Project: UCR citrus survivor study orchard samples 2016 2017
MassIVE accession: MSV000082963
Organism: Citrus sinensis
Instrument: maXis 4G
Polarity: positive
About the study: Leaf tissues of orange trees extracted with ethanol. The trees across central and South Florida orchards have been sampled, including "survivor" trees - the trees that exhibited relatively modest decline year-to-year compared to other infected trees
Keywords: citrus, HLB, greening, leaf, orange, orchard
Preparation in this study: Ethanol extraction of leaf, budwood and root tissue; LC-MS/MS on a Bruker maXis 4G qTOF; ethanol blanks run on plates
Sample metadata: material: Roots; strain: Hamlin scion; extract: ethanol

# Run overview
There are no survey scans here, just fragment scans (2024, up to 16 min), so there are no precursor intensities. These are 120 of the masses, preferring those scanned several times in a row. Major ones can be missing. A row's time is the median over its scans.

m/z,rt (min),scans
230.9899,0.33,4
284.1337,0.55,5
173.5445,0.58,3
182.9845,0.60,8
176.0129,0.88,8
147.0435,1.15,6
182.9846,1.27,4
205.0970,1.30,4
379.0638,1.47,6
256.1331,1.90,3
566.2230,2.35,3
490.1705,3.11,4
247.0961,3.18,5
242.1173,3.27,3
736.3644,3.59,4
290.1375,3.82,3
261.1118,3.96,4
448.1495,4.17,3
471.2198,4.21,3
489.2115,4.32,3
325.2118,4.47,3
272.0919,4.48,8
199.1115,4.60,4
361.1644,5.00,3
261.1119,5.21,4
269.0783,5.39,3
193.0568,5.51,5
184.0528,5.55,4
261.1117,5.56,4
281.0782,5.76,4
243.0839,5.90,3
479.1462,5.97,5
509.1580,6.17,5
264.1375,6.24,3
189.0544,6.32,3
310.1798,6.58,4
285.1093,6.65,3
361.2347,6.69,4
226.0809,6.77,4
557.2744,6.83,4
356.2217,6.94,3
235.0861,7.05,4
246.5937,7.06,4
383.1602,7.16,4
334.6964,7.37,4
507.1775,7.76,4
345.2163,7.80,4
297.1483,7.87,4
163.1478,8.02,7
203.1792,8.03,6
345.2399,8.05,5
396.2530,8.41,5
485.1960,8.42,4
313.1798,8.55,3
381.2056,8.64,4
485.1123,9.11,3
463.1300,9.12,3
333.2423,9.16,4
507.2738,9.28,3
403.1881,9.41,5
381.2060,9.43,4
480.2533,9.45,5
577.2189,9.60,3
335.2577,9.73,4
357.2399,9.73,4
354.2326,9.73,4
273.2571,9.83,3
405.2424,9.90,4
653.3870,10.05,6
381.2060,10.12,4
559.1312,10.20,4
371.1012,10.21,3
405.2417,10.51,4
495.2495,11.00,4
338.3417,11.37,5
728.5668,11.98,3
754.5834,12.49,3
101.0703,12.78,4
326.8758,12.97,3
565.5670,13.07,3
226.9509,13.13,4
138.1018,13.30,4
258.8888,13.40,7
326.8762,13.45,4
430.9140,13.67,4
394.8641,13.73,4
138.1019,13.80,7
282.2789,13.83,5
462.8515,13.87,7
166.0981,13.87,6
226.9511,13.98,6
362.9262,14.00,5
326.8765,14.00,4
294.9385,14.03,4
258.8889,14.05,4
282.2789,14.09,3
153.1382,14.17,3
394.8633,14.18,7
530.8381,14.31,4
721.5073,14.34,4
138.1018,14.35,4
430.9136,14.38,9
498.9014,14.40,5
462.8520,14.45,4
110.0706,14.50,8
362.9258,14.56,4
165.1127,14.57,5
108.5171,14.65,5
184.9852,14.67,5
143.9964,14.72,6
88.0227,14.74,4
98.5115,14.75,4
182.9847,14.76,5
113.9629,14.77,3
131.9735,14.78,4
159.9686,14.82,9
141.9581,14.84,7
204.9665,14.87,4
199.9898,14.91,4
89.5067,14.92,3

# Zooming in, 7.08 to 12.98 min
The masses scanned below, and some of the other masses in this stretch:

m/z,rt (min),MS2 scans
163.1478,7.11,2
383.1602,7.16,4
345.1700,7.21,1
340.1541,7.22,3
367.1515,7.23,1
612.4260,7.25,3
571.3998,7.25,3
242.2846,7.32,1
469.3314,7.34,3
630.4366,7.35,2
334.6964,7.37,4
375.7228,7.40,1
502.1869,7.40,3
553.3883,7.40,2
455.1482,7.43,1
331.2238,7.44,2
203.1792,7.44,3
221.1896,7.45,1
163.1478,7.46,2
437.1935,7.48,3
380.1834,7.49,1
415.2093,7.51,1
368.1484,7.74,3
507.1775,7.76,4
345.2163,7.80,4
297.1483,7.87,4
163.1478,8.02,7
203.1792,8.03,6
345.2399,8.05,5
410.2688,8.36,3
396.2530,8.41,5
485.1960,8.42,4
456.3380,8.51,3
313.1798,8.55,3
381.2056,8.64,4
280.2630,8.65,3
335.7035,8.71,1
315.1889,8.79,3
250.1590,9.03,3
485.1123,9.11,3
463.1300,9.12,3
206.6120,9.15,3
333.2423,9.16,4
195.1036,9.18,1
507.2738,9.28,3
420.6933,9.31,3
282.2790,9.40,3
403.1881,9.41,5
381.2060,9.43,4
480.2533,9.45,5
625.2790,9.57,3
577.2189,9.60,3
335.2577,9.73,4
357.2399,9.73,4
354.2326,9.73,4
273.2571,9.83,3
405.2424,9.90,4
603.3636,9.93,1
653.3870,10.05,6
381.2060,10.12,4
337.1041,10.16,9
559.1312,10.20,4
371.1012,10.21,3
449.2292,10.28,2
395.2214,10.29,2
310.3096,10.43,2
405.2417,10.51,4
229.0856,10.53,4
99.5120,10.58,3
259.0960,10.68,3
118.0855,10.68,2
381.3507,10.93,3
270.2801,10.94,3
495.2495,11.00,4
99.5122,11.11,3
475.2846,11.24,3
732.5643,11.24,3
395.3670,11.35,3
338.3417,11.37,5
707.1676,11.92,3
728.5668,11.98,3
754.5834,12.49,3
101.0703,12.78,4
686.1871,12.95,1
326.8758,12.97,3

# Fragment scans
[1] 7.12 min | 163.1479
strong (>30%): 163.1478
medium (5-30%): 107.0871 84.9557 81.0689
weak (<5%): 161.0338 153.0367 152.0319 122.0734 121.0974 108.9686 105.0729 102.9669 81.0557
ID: Ion formula C12H19+; adduct and structure open. This scan alone may not settle the call.

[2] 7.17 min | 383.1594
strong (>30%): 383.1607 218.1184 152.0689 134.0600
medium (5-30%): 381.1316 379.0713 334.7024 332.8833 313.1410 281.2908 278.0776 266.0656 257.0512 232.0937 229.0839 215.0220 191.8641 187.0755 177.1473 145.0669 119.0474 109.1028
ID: C21H23N2O5+; most likely C21H22N2O5 as [M+H]+. No structure assigned. This scan alone may not settle the call.
Annotated peaks: 119.0474 C8H7O+; 134.0600 C8H8NO+; 152.0689 C8H10NO2+; 187.0755 C12H11O2+; 218.1184 C13H16NO2+; 229.0839 C14H13O3+; 313.1410 C19H21O4+ (loss of C2H2N2O); 383.1607 precursor

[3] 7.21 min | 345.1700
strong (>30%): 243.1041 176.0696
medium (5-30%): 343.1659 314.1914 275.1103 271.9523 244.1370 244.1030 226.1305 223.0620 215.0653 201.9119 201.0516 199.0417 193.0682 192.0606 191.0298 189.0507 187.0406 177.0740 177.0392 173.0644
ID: Ion formula C20H25O5+; adduct and structure open. This scan alone may not settle the call. Some main peaks are unassigned, so the spectrum may be mixed.

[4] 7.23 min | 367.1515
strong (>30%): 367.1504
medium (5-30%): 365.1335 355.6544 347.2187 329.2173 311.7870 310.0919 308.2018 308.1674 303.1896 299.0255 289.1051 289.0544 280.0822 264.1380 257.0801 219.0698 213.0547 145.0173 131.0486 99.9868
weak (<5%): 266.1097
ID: Ion formula probably C20H24NaO5+. This scan alone may not settle the call.

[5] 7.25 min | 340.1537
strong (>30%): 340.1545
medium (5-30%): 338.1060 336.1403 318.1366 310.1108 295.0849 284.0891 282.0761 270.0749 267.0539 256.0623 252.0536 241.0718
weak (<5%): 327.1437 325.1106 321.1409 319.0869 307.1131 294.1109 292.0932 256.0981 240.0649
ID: Ion formula probably C20H22NO4+.

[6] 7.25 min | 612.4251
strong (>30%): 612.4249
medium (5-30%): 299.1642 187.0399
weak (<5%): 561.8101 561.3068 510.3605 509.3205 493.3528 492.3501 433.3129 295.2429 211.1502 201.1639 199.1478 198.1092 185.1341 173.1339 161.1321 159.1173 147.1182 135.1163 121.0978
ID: Ion formula probably C37H58NO6+. This scan alone may not settle the call.
Annotated peaks: 135.1163 C10H15+; 159.1173 C12H15+; 161.1321 C12H17+; 187.0399 C11H7O3+; 199.1478 C15H19+; 201.1639 C15H21+; 295.2429 C22H31+; 299.1642 C19H23O3+; 492.3501 C32H46NO3+; 509.3205 C32H45O5+; 510.3605 C32H48NO4+; 612.4249 precursor

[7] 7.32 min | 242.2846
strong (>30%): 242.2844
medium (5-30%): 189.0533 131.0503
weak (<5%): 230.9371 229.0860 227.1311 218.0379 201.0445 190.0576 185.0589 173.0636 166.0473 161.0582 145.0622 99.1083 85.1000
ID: Ion formula probably C16H36N+.

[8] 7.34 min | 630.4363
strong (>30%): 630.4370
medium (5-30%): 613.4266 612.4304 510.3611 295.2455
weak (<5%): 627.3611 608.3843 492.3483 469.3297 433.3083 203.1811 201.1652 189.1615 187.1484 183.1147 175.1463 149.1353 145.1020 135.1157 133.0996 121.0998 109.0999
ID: Ion formula probably C37H60NO7+. Another ion of the same compound would help confirm this.

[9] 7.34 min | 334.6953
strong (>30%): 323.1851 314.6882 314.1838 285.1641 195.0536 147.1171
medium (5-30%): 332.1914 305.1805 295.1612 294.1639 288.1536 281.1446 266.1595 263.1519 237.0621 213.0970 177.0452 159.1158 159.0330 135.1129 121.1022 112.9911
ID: Neutral losses: HF to 314.6882. Low-mass fragments fit 121.1022 C9H13+.

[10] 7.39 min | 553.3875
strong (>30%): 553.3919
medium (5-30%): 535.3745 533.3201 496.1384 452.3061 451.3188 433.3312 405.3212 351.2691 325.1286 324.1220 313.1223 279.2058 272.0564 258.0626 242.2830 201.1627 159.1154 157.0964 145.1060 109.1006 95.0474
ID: Ion formula probably C35H53O5+. This scan alone may not settle the call.

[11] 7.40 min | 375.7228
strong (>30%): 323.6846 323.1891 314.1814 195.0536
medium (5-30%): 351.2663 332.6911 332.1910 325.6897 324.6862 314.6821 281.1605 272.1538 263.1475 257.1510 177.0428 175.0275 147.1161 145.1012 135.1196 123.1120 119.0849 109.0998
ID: Low-mass fragments fit 147.1161 C11H15+, 145.1012 C11H13+.

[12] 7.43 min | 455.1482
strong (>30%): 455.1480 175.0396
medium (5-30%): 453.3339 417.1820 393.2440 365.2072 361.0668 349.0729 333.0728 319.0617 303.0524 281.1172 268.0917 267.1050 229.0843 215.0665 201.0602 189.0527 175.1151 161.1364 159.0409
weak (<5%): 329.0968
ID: Ion formula probably C28H23O6+. Another ion of the same compound would help confirm this.

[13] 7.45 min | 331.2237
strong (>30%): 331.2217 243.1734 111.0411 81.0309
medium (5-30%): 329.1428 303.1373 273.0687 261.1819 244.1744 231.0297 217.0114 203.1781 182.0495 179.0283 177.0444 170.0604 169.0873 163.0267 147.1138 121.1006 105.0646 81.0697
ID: Ion formula probably C19H32NaO3+. Class: Prenol lipids. This scan alone may not settle the call.
Structure candidates for C19H32O3 [M+Na]+, most likely first: CC1=CC2C(CC1OC(=O)C(C)C)C(C)CCC2C(C)(C)O: 14%; other: 86%
Annotated peaks: 81.0309 C3H6NaO+; 81.0697 C6H9+; 111.0411 C4H8NaO2+; 121.1006 C9H13+; 243.1734 C17H23O+; 331.2217 precursor

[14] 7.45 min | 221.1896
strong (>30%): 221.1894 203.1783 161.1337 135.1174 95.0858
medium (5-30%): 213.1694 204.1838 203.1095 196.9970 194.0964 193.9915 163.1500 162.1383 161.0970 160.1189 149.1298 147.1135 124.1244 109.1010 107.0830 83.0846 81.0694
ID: Ion formula C15H25O+; adduct and structure open.

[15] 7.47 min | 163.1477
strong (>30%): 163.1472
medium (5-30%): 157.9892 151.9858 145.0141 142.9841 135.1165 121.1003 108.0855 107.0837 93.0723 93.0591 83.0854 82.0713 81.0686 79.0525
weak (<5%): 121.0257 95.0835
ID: Ion formula C12H19+; adduct and structure open. This scan alone may not settle the call.

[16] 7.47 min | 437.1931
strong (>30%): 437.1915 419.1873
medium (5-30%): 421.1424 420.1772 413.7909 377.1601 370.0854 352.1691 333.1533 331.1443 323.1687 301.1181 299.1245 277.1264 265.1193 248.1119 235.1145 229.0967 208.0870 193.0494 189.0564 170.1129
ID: Ion formula C24H30NaO6+; adduct and structure open. Another ion of the same compound would help confirm this.

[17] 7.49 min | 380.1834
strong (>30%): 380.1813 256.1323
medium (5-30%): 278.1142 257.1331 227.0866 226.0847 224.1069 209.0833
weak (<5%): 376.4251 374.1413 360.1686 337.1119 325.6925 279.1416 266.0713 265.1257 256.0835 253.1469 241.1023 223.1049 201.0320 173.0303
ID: C21H27NNaO4+; most likely C21H27NO4 as [M+Na]+. No structure assigned. Class: Quinolines and derivatives. This scan alone may not settle the call.
Annotated peaks: 224.1069 C15H14NO+; 227.0866 C18H11+; 241.1023 C19H13+; 380.1813 precursor

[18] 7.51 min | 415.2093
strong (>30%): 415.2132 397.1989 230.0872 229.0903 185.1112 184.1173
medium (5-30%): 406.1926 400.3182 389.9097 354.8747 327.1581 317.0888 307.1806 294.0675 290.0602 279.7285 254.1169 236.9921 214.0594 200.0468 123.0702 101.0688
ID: Ion formula probably C24H31O6+. This scan alone may not settle the call. Some main peaks are unassigned, so the spectrum may be mixed.

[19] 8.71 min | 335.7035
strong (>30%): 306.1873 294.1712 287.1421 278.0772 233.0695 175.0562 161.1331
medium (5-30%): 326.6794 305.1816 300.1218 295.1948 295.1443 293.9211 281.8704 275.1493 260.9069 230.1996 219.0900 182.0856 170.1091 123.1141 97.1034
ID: Not annotated.

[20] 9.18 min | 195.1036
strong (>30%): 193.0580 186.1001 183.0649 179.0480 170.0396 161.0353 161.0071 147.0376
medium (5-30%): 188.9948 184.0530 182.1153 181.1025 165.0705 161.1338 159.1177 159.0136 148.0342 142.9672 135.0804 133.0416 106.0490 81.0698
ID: No annotation.

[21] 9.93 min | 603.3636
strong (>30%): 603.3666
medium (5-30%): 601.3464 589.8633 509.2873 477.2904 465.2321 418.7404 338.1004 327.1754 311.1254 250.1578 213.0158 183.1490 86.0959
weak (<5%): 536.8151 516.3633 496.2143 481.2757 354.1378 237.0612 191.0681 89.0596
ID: Low-mass fragments fit 89.0596 C4H9O2+, 86.0959 C5H12N+. Possible markers: 89.0596 (polyethylene glycol unit), 86.0959 (leucine or isoleucine immonium).

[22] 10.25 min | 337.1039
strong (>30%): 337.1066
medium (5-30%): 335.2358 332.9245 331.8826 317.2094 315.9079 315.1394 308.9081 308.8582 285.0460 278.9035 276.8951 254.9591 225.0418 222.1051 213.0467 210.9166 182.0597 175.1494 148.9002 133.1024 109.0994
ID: Ion formula probably C18H18NaO5+. This scan alone may not settle the call.

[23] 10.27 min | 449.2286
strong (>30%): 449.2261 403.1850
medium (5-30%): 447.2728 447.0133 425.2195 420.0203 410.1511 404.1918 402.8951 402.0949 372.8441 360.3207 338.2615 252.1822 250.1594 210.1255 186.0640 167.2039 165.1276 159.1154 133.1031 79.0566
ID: C26H34NaO5+; most likely C26H34O5 as [M+Na]+. No structure assigned. This scan alone may not settle the call.
Annotated peaks: 159.1154 C12H15+; 165.1276 C11H17O+; 403.1850 C24H28NaO4+ (loss of C2H6O); 449.2261 precursor

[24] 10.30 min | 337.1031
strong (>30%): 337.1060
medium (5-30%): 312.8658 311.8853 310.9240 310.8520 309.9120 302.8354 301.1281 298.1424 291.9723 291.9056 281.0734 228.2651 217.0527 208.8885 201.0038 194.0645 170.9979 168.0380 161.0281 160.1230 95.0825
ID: Ion formula probably C18H18NaO5+. This scan alone may not settle the call. Some main peaks are unassigned, so the spectrum may be mixed.

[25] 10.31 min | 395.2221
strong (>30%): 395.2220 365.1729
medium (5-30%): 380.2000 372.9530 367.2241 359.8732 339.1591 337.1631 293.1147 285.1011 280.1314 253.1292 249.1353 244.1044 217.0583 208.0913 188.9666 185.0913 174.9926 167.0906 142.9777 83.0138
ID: Neutral losses: CO to 367.2241, C4H8 to 339.1591. Low-mass fragments fit 83.0138 C4H3O2+.

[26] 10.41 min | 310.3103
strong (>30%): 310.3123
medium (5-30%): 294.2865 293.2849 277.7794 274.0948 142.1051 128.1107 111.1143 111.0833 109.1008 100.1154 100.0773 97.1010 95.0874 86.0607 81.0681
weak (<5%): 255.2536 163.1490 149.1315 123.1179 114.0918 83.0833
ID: A weak lead: FA 20:1 amide, C20H39NO, [M+H]+.

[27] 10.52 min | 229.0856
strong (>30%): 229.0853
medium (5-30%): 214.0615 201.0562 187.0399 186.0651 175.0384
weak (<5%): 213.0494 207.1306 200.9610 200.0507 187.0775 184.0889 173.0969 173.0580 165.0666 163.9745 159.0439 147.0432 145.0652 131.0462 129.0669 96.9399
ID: Ion formula C14H13O3+; adduct and structure open.

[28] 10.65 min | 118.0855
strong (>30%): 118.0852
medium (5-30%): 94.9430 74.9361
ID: Ion formula C5H12NO2+; adduct and structure open. This scan alone may not settle the call.

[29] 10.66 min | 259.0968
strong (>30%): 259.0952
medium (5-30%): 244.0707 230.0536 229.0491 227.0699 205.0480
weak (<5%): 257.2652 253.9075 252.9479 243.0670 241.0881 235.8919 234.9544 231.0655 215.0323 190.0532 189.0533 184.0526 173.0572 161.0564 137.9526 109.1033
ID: C15H15O4+; most likely C15H14O4 as [M+H]+. No structure assigned.
Structure candidates for C15H14O4 [M+H]+, most likely first: 5-Methoxyseselin, COc1cc2c(c3oc(=O)ccc13)C=CC(C)(C)O2: 10%; Xanthoxyletin, COc1c2c(cc3oc(=O)ccc13)OC(C)(C)C=C2: 9%; 5-hydroxy-2,2,8-trimethylpyrano[2,3-f]chromen-10-one, Cc1cc(=O)c2c3c(c(O)cc2o1)C=CC(C)(C)O3: 5%; Alloxanthoxyletin, COc1cc2oc(=O)ccc2c2c1C=CC(C)(C)O2: 3%; other: 73%
Annotated peaks: 189.0533 C11H9O3+ (loss of C4H6O); 205.0480 C11H9O4+ (loss of C4H6); 215.0323 C12H7O4+ (loss of C3H8); 227.0699 C14H11O3+ (loss of CH4O); 229.0491 C13H9O4+ (loss of C2H6); 231.0655 C13H11O4+ (loss of C2H4); 259.0952 precursor

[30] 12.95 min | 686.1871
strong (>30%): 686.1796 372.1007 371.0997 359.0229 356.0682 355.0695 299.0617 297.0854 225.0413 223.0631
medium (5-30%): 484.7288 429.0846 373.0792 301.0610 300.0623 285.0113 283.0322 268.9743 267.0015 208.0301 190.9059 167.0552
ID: Reads as siloxane background ion.

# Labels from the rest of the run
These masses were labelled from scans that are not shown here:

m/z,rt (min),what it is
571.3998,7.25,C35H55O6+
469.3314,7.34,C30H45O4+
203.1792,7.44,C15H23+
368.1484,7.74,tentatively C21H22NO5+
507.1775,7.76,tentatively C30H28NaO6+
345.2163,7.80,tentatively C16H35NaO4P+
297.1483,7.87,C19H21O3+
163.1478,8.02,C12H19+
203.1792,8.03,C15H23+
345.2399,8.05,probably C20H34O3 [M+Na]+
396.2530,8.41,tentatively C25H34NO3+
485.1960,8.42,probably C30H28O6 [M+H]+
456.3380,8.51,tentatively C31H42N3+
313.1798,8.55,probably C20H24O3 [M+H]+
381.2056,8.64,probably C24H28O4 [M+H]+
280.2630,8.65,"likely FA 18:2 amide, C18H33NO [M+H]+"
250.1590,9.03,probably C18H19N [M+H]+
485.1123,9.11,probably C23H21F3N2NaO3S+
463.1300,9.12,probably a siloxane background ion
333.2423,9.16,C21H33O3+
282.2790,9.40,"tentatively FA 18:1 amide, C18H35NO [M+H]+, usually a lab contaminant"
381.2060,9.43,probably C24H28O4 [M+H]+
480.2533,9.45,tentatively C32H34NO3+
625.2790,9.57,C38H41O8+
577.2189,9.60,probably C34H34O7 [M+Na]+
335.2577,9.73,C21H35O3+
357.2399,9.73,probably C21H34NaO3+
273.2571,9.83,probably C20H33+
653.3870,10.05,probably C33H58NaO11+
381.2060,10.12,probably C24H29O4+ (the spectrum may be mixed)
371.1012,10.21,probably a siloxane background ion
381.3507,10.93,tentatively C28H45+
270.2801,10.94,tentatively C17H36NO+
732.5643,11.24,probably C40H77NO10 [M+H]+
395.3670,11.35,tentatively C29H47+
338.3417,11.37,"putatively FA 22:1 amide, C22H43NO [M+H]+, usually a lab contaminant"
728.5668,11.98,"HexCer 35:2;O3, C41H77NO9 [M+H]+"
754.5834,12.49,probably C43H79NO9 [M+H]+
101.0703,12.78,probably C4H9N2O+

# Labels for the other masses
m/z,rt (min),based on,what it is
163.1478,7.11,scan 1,probably C12H19+
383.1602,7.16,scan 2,probably C21H22N2O5 [M+H]+
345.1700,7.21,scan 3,probably C20H25O5+ (the spectrum may be mixed)
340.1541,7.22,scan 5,tentatively C20H22NO4+
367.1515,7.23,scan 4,tentatively C20H24NaO5+
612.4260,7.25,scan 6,tentatively C37H58NO6+
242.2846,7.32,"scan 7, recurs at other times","tentatively C16H36N+ (perhaps background, or a peak's tail)"
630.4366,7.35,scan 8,tentatively C37H60NO7+
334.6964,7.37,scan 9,unknown
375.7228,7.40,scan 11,unknown
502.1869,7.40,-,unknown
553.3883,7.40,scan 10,tentatively C35H53O5+
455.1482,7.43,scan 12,tentatively C28H23O6+
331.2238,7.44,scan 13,tentatively C19H32NaO3+
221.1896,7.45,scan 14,probably C15H25O+
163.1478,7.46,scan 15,probably C12H19+
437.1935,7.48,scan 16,probably C24H30NaO6+
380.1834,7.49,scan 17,probably C21H27NO4 [M+Na]+
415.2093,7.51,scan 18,tentatively C24H31O6+ (the spectrum may be mixed)
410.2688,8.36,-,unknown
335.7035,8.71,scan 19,unknown
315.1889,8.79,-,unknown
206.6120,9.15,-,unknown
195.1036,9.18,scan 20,unknown
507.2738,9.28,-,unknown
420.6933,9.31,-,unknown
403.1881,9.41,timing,probably [M+Na]+ of the molecule that gives 381.2060 (C24H28O4)
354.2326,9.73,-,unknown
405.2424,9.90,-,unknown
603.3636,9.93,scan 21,unknown
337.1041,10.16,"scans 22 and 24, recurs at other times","tentatively C18H18NaO5+ (perhaps background, or a peak's tail)"
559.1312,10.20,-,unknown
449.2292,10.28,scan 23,probably C26H34O5 [M+Na]+
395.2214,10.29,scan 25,unknown
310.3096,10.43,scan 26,"tentatively FA 20:1 amide, C20H39NO [M+H]+"
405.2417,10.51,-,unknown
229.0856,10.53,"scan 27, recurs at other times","probably C14H13O3+ (perhaps background, or a peak's tail)"
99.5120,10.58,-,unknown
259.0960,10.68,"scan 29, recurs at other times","probably C15H14O4 [M+H]+ (perhaps background, or a peak's tail)"
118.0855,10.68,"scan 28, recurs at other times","probably C5H12NO2+ (perhaps background, or a peak's tail)"
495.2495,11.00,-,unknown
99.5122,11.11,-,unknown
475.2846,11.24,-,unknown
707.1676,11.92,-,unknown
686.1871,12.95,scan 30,probably a siloxane background ion
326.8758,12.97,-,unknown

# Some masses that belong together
- At 9.43 min, 2 masses probably come from one molecule, C24H28O4: 381.2060 [M+H]+ and 403.1881 [M+Na]+.